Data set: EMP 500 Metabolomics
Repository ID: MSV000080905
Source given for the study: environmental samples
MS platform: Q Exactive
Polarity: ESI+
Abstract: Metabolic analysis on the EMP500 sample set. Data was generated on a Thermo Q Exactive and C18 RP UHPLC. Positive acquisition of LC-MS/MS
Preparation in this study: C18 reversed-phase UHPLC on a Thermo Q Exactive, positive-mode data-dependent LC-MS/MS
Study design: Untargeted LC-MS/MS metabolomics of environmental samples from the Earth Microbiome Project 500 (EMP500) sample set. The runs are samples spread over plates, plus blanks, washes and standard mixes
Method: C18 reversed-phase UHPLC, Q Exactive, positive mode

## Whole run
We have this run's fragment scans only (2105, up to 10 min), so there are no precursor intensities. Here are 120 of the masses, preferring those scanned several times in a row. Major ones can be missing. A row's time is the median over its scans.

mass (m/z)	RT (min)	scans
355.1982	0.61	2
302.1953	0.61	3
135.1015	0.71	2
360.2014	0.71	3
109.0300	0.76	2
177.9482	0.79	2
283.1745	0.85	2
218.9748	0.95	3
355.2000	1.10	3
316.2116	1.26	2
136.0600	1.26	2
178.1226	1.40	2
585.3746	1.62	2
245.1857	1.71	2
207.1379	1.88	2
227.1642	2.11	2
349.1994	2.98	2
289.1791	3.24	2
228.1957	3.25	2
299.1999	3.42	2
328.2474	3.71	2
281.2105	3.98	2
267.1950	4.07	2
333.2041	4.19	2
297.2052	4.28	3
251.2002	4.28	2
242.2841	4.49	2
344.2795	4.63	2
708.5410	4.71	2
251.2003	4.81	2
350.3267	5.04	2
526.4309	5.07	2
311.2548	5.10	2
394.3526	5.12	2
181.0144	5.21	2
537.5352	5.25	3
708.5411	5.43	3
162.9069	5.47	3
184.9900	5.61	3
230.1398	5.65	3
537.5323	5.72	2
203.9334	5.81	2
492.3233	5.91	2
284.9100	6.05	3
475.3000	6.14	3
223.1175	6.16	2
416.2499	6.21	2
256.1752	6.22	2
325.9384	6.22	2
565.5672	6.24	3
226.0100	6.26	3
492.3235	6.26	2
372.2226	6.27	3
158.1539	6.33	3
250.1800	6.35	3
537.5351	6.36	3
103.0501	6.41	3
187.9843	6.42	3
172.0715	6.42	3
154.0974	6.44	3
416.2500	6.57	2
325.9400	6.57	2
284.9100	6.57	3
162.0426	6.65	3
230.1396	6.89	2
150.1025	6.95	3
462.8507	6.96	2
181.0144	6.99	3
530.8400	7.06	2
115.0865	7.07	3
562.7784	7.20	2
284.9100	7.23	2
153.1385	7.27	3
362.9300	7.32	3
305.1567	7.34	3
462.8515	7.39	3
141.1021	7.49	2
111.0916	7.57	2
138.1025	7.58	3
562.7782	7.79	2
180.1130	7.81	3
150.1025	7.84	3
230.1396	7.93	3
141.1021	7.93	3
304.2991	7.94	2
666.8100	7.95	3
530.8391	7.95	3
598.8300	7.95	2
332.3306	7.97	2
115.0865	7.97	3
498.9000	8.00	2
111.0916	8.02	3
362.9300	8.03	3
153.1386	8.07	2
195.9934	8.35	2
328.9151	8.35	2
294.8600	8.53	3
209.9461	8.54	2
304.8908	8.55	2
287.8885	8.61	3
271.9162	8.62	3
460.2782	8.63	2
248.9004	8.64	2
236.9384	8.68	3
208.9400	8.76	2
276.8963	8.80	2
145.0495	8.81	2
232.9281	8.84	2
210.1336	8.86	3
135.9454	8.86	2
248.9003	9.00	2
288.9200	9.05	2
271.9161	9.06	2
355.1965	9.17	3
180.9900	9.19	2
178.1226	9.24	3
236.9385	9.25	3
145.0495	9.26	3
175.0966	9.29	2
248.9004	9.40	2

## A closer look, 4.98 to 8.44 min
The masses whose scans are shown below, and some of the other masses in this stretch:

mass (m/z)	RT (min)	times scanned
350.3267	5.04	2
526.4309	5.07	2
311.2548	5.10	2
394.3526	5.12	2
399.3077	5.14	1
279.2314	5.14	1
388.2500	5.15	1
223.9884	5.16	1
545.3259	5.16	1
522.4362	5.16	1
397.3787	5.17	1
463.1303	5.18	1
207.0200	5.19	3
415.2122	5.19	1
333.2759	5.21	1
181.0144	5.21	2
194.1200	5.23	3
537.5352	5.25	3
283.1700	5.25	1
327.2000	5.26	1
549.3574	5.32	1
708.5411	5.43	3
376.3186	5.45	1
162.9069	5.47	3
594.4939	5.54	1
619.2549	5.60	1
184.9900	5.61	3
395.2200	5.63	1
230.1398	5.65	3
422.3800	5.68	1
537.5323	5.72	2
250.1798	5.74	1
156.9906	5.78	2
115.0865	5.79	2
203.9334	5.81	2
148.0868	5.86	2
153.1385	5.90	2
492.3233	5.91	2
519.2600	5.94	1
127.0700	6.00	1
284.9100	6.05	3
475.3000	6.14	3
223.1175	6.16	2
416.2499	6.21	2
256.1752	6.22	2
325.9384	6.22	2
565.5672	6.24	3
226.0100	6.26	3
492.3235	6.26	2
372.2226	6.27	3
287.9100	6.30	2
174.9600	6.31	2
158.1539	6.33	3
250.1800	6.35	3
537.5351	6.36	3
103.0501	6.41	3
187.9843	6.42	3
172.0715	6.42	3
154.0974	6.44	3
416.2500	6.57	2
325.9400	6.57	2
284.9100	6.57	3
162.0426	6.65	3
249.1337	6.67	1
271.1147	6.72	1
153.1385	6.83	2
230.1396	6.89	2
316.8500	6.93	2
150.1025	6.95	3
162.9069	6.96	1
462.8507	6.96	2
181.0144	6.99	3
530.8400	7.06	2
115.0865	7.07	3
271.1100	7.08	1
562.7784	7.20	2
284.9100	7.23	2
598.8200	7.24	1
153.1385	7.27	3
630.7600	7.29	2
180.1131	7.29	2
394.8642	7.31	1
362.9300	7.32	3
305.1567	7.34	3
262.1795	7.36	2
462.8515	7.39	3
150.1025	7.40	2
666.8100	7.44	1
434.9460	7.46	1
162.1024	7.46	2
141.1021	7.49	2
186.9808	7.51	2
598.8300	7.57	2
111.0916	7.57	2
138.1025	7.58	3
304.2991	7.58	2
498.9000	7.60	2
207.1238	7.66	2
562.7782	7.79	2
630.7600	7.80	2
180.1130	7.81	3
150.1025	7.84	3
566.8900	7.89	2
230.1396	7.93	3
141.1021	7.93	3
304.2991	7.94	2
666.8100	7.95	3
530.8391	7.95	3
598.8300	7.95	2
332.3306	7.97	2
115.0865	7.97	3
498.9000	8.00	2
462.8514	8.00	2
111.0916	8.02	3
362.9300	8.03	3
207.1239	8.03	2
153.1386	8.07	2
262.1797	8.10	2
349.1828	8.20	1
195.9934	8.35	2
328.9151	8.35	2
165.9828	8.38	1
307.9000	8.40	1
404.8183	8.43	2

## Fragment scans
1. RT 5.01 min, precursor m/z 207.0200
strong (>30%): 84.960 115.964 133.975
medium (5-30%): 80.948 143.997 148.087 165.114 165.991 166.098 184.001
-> Likely inorganic or metal-containing ion. This scan alone may not settle the call.

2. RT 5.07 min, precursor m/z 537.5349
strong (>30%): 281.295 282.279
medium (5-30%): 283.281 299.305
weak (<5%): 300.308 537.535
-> Tentatively N-[2-(hexadecanoylamino)ethyl]hexadecanamide, CCCCCCCCCCCCCCCC(=O)NCCNC(=O)CCCCCCCCCCCCCCC or a related isomer (C34H68N2O2, [M+H]+). Class: Fatty Acyls.
Peak formulas, by exact mass: 281.295 = C18H37N2+; 282.279 = C18H36NO+; 299.305 = C18H39N2O+; 537.535 = precursor

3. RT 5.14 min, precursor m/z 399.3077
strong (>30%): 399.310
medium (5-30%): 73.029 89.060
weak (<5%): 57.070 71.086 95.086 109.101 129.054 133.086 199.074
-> Likely formula C21H44O5 ([M+Na]+, ion C21H44NaO5+). Class: Organooxygen compounds. This ion alone may not settle the call.
Peak formulas, by exact mass: 57.070 = C4H9+; 71.086 = C5H11+; 73.029 = C3H5O2+; 95.086 = C7H11+; 109.101 = C8H13+; 129.054 = C6H9O3+; 399.310 = precursor

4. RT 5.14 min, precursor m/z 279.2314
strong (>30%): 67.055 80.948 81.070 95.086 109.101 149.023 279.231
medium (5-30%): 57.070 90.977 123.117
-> Composition C18H31O2+; not identified further. Class: Fatty Acyls.
Peak formulas, by exact mass: 57.070 = C4H9+; 67.055 = C5H7+; 81.070 = C6H9+; 95.086 = C7H11+; 109.101 = C8H13+; 123.117 = C9H15+; 279.231 = precursor

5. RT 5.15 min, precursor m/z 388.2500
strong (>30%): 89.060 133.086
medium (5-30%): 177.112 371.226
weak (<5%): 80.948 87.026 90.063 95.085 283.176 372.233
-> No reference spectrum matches. Tentative formulas, best first: C20H38NO4S+, score 0.61. By mass alone: 133.086 C6H13O3+, 89.060 C4H9O2+. Often a marker: 133.086 (polyethylene glycol unit), 89.060 (polyethylene glycol unit); isomers are possible.

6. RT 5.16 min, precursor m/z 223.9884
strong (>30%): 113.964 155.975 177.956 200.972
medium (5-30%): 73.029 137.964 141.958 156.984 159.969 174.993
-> Likely inorganic or metal-containing ion.

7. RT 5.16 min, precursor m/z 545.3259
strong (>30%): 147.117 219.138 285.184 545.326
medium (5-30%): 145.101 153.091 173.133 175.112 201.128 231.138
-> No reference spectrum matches. Formula: undetermined. By mass alone: 173.133 C13H17+, 147.117 C11H15+, 145.101 C11H13+.

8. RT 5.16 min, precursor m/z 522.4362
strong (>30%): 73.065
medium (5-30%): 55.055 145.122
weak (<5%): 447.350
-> Best ion formula, uncertain: C28H60NO7+. This ion alone may not settle the call.
Peak formulas, by exact mass: 55.055 = C4H7+; 73.065 = C4H9O+; 145.122 = C8H17O2+

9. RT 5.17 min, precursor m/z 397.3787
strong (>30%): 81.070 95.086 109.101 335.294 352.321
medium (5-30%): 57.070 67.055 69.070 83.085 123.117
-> Best ion formula, uncertain: C24H49N2O2+. This ion alone may not settle the call.
Peak formulas, by exact mass: 57.070 = C4H9+; 67.055 = C5H7+; 69.070 = C5H9+; 81.070 = C6H9+; 83.085 = C6H11+; 95.086 = C7H11+; 109.101 = C8H13+; 123.117 = C9H15+; 352.321 = C22H42NO2+ loss of C2H7N

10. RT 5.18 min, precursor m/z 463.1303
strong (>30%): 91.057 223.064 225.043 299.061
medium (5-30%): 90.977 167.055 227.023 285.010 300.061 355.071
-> [M+H-2H2O]+ of C23H25F3N2O5S; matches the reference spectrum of CC1CN(c2ccc(OC(F)(F)F)cc2)CC(C)N1S(=O)(=O)c1cccc2c1CC(C(=O)O)C2.
Peak formulas, by exact mass: 91.057 = C4H11S+; 299.061 = C16H13NO3S+•

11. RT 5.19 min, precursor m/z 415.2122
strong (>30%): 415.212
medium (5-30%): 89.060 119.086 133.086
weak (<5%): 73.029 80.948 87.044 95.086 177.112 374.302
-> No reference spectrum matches. Tentative formulas, best first: C24H31O6+, score 0.37. By mass alone: 133.086 C6H13O3+, 119.086 C9H11+, 95.086 C7H11+, 89.060 C4H9O2+, 87.044 C4H7O2+, 73.029 C3H5O2+. Often a marker: 133.086 (polyethylene glycol unit), 89.060 (polyethylene glycol unit); isomers are possible.

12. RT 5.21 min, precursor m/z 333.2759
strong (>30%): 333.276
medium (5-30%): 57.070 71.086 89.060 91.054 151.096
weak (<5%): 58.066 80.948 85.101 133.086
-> Likely formula C20H38O2 ([M+Na]+, ion C20H38NaO2+). This ion alone may not settle the call.
Peak formulas, by exact mass: 57.070 = C4H9+; 71.086 = C5H11+; 85.101 = C6H13+; 91.054 = C7H7+; 333.276 = precursor

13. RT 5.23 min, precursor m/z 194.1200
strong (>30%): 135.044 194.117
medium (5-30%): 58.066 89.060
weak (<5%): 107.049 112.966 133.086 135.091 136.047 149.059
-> Likely formula C11H15NO2 ([M+H]+, ion C11H16NO2+).
Peak formulas, by exact mass: 58.066 = C3H8N+; 107.049 = C7H7O+ loss of C4H9NO; 135.044 = C8H7O2+ loss of C3H9N; 194.117 = precursor
Ranked candidates for C11H15NO2 [M+H]+: 20% Butyl 4-aminobenzoate, CCCCOC(=O)c1ccc(N)cc1; 4% pentyl pyridine-4-carboxylate, CCCCCOC(=O)c1ccncc1; 76% other

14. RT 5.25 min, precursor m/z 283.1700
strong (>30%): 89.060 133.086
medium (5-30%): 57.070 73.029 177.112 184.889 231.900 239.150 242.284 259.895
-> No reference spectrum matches. Formula: undetermined. By mass alone: 133.086 C6H13O3+, 89.060 C4H9O2+, 73.029 C3H5O2+, 57.070 C4H9+. Often a marker: 133.086 (polyethylene glycol unit), 89.060 (polyethylene glycol unit); isomers are possible.

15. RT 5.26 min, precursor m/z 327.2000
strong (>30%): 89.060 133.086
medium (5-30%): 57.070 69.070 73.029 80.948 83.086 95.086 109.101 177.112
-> [M+H]+ of C14H30O8, probably heptaethylene glycol, OCCOCCOCCOCCOCCOCCOCCO.
Peak formulas, by exact mass: 57.070 = C4H9+; 69.070 = C5H9+; 73.029 = C3H5O2+; 83.086 = C6H11+; 89.060 = C4H9O2+ (*CCOCCO); 95.086 = C7H11+; 109.101 = C8H13+; 133.086 = C6H13O3+ (*CCOCCOCCO); 177.112 = C8H17O4+ (*CCOCCOCCOCCO)
Ranked candidates for C14H30O8 [M+H]+: 82% heptaethylene glycol, OCCOCCOCCOCCOCCOCCOCCO; 18% other

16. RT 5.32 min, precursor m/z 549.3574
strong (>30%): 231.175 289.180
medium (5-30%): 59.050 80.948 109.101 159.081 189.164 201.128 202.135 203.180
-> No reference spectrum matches. Formula: undetermined. By mass alone: 109.101 C8H13+, 59.050 C3H7O+.

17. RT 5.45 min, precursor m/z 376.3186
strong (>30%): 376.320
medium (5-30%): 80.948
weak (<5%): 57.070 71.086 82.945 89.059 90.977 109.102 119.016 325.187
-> Composition C22H43NNaO2+; not identified further. This ion alone may not settle the call.

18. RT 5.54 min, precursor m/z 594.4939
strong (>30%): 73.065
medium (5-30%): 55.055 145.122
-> Best ion formula, uncertain: C32H68NO8+.
Peak formulas, by exact mass: 55.055 = C4H7+; 73.065 = C4H9O+; 145.122 = C8H17O2+
Ranked candidates for C32H64O8 [M+NH4]+: 32% 1,6,11,16,21,26,31,36-octaoxacyclotetracontane, C1CCOCCCCOCCCCOCCCCOCCCCOCCCCOCCCCOCCCCOC1; 68% other

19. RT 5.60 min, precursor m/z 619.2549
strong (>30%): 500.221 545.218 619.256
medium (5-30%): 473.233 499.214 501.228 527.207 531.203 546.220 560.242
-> Likely formula C36H34N4O6 ([M+H]+, ion C36H35N4O6+). Class: Tetrapyrroles and derivatives.
Peak formulas, by exact mass: 499.214 = C32H27N4O2+; 527.207 = C33H27N4O3+ loss of C3H8O3; 531.203 = C32H27N4O4+ loss of C4H8O2; 545.218 = C33H29N4O4+ loss of C3H6O2; 619.256 = precursor

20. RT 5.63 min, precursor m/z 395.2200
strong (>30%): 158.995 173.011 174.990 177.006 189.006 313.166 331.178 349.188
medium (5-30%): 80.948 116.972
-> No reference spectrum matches. Formula: undetermined.

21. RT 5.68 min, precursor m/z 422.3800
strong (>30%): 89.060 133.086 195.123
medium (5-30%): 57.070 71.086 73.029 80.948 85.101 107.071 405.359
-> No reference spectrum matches. Formula: undetermined. By mass alone: 133.086 C6H13O3+, 107.071 C4H11O3+, 89.060 C4H9O2+, 85.101 C6H13+, 73.029 C3H5O2+, 71.086 C5H11+, 57.070 C4H9+. Often a marker: 133.086 (polyethylene glycol unit), 89.060 (polyethylene glycol unit); isomers are possible.

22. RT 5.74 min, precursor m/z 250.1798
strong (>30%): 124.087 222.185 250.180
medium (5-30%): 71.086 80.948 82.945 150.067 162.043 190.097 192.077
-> Likely formula C15H23NO2 ([M+H]+, ion C15H24NO2+).

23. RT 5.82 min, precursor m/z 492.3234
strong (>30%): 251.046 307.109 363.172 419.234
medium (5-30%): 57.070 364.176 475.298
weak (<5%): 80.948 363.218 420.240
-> [M+NH4]+ of C28H43O4P; best candidate, uncertain: bis(2,4-ditert-butylphenyl) hydrogen phosphate, CC(C)(C)c1ccc(OP(=O)(O)Oc2ccc(C(C)(C)C)cc2C(C)(C)C)c(C(C)(C)C)c1. Class: Organic phosphoric acids and derivatives.
Peak formulas, by exact mass: 57.070 = C4H9+; 251.046 = C12H12O4P+; 307.109 = C16H20O4P+; 363.172 = C20H28O4P+; 419.234 = C24H36O4P+ loss of C4H11N; 475.298 = C28H44O4P+ loss of NH3
Ranked candidates for C28H43O4P [M+NH4]+: 64% bis(2,4-ditert-butylphenyl) hydrogen phosphate, CC(C)(C)c1ccc(OP(=O)(O)Oc2ccc(C(C)(C)C)cc2C(C)(C)C)c(C(C)(C)C)c1; 4% bis(2,6-ditert-butylphenyl) hydrogen phosphate, CC(C)(C)c1cccc(C(C)(C)C)c1OP(=O)(O)Oc1c(C(C)(C)C)cccc1C(C)(C)C; 3% bis(3,5-ditert-butylphenyl) hydrogen phosphate, CC(C)(C)c1cc(OP(=O)(O)Oc2cc(C(C)(C)C)cc(C(C)(C)C)c2)cc(C(C)(C)C)c1; 29% other

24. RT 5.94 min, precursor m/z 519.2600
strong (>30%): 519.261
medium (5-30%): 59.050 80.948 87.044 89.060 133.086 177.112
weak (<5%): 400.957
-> Elutes with scan 23, and the two masses fit one molecule, C28H43O4P, as [M+NH4]+ there and [M+2Na-H]+ here. Going by this scan only: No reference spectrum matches. Tentative formulas, best first: C28H39O9+, score 0.20. By mass alone: 133.086 C6H13O3+, 89.060 C4H9O2+, 87.044 C4H7O2+, 59.050 C3H7O+. Often a marker: 133.086 (polyethylene glycol unit), 89.060 (polyethylene glycol unit); isomers are possible.

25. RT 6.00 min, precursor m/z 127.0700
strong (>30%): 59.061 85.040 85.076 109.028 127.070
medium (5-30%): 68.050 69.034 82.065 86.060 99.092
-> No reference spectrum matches. Formula: undetermined.

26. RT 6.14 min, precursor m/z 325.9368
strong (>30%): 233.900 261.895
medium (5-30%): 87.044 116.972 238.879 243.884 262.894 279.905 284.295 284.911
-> Likely inorganic or metal-containing ion.

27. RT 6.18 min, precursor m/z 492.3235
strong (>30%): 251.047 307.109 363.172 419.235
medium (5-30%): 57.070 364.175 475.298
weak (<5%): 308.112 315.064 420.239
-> [M+NH4]+ of C28H43O4P; best candidate, uncertain: bis(2,4-ditert-butylphenyl) hydrogen phosphate, CC(C)(C)c1ccc(OP(=O)(O)Oc2ccc(C(C)(C)C)cc2C(C)(C)C)c(C(C)(C)C)c1. Class: Organic phosphoric acids and derivatives.
Peak formulas, by exact mass: 57.070 = C4H9+; 251.047 = C12H12O4P+; 307.109 = C16H20O4P+; 363.172 = C20H28O4P+; 419.235 = C24H36O4P+ loss of C4H11N; 475.298 = C28H44O4P+ loss of NH3
Ranked candidates for C28H43O4P [M+NH4]+: 64% bis(2,4-ditert-butylphenyl) hydrogen phosphate, CC(C)(C)c1ccc(OP(=O)(O)Oc2ccc(C(C)(C)C)cc2C(C)(C)C)c(C(C)(C)C)c1; 4% bis(2,6-ditert-butylphenyl) hydrogen phosphate, CC(C)(C)c1cccc(C(C)(C)C)c1OP(=O)(O)Oc1c(C(C)(C)C)cccc1C(C)(C)C; 3% bis(3,5-ditert-butylphenyl) hydrogen phosphate, CC(C)(C)c1cc(OP(=O)(O)Oc2cc(C(C)(C)C)cc(C(C)(C)C)c2)cc(C(C)(C)C)c1; 29% other

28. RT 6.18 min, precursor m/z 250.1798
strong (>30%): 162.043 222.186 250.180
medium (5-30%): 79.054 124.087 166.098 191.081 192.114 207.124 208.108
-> Likely formula C15H23NO2 ([M+H]+, ion C15H24NO2+).

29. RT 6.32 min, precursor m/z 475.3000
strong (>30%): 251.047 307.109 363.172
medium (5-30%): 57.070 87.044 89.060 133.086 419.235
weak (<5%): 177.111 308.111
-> Likely formula C28H43O4P ([M+H]+, ion C28H44O4P+). Class: Organic phosphoric acids and derivatives.
Peak formulas, by exact mass: 57.070 = C4H9+; 251.047 = C12H12O4P+; 307.109 = C16H20O4P+; 363.172 = C20H28O4P+; 419.235 = C24H36O4P+ loss of C4H8

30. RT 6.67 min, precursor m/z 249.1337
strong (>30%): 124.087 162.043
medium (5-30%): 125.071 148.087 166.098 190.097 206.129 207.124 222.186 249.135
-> Best ion formula, uncertain: C12H17N4O2+. This ion alone may not settle the call.
Peak formulas, by exact mass: 124.087 = C6H10N3+; 125.071 = C6H9N2O+; 148.087 = C8H10N3+; 162.043 = C8H6N2O2+•; 166.098 = C8H12N3O+ loss of C4H5NO; 190.097 = C10H12N3O+ loss of C2H5NO; 206.129 = C11H16N3O+ loss of HNCO; 207.124 = C10H15N4O+ loss of C2H2O; 249.135 = precursor

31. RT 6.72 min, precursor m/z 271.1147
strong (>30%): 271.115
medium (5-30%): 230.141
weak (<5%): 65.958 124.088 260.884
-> Likely inorganic or metal-containing ion. This scan alone may not settle the call.

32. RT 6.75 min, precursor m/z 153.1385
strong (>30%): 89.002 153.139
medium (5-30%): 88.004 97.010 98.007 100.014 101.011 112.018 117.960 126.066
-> Best ion formula, uncertain: C9H17N2+. This scan alone may not settle the call. Much of the strong signal is not assigned to this ion.

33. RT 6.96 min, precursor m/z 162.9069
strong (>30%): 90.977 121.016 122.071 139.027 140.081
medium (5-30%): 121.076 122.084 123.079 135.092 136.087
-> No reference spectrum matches. Formula: undetermined.

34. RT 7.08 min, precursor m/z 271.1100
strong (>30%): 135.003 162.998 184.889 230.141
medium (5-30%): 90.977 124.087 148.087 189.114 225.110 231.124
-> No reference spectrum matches. Formula: undetermined.

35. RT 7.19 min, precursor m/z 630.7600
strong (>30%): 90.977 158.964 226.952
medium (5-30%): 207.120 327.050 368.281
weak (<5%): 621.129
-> Likely inorganic or metal-containing ion.

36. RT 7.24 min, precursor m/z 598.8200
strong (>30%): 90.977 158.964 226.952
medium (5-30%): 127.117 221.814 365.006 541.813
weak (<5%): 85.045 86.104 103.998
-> Likely inorganic or metal-containing ion.

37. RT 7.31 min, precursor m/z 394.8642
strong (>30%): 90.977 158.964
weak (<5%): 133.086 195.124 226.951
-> Likely inorganic or metal-containing ion.

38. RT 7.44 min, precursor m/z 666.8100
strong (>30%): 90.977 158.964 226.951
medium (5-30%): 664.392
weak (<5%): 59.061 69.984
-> Likely inorganic or metal-containing ion.

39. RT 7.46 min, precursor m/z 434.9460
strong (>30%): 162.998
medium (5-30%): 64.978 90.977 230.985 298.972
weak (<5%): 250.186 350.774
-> Likely inorganic or metal-containing ion.

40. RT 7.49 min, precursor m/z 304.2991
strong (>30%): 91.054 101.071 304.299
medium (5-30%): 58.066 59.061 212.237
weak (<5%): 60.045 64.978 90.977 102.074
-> Composition C21H38N+; not identified further.

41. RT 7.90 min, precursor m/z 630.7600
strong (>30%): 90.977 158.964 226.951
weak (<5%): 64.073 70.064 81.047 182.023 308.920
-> Likely inorganic or metal-containing ion.

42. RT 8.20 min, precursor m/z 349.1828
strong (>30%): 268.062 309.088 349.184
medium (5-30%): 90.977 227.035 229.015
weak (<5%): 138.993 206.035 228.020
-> Best ion formula, uncertain: C14H30NaO8+. This ion alone may not settle the call. Much of the strong signal is not assigned to this ion.

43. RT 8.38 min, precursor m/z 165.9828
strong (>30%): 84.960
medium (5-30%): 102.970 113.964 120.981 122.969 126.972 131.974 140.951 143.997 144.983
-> Likely inorganic or metal-containing ion.

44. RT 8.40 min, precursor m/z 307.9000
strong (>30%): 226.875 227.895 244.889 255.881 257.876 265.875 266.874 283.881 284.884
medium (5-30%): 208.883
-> Likely inorganic or metal-containing ion.

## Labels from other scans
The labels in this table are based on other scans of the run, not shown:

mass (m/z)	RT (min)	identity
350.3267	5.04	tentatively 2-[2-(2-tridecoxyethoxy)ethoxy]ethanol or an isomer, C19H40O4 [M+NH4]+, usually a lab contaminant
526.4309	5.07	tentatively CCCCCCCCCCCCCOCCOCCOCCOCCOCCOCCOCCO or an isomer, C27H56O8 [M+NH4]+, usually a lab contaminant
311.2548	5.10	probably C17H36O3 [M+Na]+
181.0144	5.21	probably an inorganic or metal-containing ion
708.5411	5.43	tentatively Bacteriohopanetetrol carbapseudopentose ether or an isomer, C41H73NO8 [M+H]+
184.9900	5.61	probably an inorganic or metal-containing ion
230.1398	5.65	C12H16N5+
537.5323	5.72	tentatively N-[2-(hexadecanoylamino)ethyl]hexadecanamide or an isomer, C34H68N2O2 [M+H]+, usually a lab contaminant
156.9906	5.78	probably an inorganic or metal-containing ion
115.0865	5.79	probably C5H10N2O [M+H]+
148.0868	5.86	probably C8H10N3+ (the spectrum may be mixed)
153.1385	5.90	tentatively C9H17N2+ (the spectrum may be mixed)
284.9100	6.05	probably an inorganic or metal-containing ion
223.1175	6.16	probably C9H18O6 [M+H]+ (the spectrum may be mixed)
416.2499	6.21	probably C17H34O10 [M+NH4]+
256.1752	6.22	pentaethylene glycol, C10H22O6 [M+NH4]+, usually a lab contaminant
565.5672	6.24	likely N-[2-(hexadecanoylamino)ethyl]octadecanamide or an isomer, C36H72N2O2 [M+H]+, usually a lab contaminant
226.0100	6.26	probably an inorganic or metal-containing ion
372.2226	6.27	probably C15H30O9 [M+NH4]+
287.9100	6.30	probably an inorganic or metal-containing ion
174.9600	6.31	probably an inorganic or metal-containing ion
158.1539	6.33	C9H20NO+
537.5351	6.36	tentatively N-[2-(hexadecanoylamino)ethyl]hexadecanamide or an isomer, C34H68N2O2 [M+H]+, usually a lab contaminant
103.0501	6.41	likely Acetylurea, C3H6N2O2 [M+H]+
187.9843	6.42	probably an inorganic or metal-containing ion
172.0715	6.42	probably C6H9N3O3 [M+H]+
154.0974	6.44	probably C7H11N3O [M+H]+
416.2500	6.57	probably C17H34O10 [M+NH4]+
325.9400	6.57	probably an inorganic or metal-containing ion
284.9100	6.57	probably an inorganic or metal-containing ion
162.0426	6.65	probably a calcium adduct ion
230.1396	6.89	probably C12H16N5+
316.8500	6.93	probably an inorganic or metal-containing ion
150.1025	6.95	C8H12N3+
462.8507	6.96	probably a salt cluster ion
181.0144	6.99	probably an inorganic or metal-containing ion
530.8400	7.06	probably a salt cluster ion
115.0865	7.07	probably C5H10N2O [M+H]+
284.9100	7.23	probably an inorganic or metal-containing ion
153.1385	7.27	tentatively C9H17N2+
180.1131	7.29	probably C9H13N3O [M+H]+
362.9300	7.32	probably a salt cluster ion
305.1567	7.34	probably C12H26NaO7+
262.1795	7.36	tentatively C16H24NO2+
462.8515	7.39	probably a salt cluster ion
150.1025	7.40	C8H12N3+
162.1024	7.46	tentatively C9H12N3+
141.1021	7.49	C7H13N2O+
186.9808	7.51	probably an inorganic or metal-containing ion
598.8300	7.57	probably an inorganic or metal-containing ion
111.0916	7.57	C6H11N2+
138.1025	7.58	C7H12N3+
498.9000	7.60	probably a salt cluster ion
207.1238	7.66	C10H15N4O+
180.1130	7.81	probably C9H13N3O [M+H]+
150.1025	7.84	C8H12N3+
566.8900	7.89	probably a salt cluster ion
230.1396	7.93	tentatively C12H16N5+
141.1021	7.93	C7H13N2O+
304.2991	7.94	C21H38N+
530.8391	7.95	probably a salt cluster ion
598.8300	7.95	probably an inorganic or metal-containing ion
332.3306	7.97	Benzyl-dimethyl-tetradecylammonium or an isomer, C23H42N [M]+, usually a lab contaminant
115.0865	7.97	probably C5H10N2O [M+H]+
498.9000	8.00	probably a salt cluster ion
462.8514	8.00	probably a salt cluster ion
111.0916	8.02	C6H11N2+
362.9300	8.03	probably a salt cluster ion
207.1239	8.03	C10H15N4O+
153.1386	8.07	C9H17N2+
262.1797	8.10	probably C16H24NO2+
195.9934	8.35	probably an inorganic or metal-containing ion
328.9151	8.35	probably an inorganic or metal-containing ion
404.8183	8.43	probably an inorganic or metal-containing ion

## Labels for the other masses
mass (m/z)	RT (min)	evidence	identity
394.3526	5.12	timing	probably [M+NH4]+ of the molecule that gives 399.3077 (C21H44O5)
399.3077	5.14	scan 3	probably C21H44O5 [M+Na]+
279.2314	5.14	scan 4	C18H31O2+
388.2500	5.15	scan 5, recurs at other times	no label (perhaps background, or a peak's tail)
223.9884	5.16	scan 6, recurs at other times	probably an inorganic or metal-containing ion (perhaps background, or a peak's tail)
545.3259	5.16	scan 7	no label
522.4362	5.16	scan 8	tentatively C28H60NO7+
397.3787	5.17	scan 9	tentatively C24H49N2O2+
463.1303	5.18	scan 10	putatively CC1CN(c2ccc(OC(F)(F)F)cc2)CC(C)N1S(=O)(=O)c1cccc2c1CC(C(=O)O)C2, C23H25F3N2O5S [M+H-2H2O]+
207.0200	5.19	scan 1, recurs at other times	probably an inorganic or metal-containing ion (perhaps background, or a peak's tail)
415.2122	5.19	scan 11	no label
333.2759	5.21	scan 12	probably C20H38O2 [M+Na]+
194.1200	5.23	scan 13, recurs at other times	probably C11H15NO2 [M+H]+ (perhaps background, or a peak's tail)
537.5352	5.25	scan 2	tentatively N-[2-(hexadecanoylamino)ethyl]hexadecanamide or an isomer, C34H68N2O2 [M+H]+, usually a lab contaminant
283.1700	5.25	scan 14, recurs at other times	no label (perhaps background, or a peak's tail)
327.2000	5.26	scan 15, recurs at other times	likely heptaethylene glycol, C14H30O8 [M+H]+, usually a lab contaminant (perhaps background, or a peak's tail)
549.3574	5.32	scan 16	no label
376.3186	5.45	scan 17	probably C22H43NNaO2+
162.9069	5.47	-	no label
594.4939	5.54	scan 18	tentatively C32H68NO8+
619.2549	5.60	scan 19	probably C36H34N4O6 [M+H]+
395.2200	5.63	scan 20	no label
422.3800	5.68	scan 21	no label
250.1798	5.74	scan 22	probably C15H23NO2 [M+H]+
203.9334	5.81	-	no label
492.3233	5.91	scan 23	tentatively bis(2,4-ditert-butylphenyl) hydrogen phosphate, C28H43O4P [M+NH4]+, usually a lab contaminant
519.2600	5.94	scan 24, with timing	probably [M+2Na-H]+ of the molecule that gives 492.3233 (C28H43O4P), usually a lab contaminant
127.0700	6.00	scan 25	no label
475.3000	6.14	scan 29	probably C28H43O4P [M+H]+
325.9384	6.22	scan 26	probably an inorganic or metal-containing ion
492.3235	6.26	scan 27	tentatively bis(2,4-ditert-butylphenyl) hydrogen phosphate, C28H43O4P [M+NH4]+, usually a lab contaminant
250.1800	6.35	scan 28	probably C15H23NO2 [M+H]+
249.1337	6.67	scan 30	tentatively C12H17N4O2+
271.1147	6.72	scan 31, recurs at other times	probably an inorganic or metal-containing ion (perhaps background, or a peak's tail)
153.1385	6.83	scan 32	tentatively C9H17N2+ (the spectrum may be mixed)
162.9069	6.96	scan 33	no label
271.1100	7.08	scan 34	no label
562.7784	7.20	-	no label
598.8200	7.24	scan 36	probably an inorganic or metal-containing ion
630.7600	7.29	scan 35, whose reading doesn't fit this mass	no label
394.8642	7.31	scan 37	probably an inorganic or metal-containing ion
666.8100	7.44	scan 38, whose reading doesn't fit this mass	no label
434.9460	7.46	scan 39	probably an inorganic or metal-containing ion
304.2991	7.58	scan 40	probably C21H38N+
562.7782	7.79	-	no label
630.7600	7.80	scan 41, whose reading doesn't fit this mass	no label
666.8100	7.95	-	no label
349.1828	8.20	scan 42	tentatively C14H30NaO8+ (the spectrum may be mixed)
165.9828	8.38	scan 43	probably an inorganic or metal-containing ion
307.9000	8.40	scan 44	probably an inorganic or metal-containing ion

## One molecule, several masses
- At 5.14 min, 2 masses probably come from one molecule, C21H44O5: 399.3077 [M+Na]+ and 394.3526 [M+NH4]+.
- At 5.91 min, 2 masses probably come from one molecule, tentatively bis(2,4-ditert-butylphenyl) hydrogen phosphate (C28H43O4P), usually a lab contaminant: 492.3233 [M+NH4]+ and 519.2600 [M+2Na-H]+.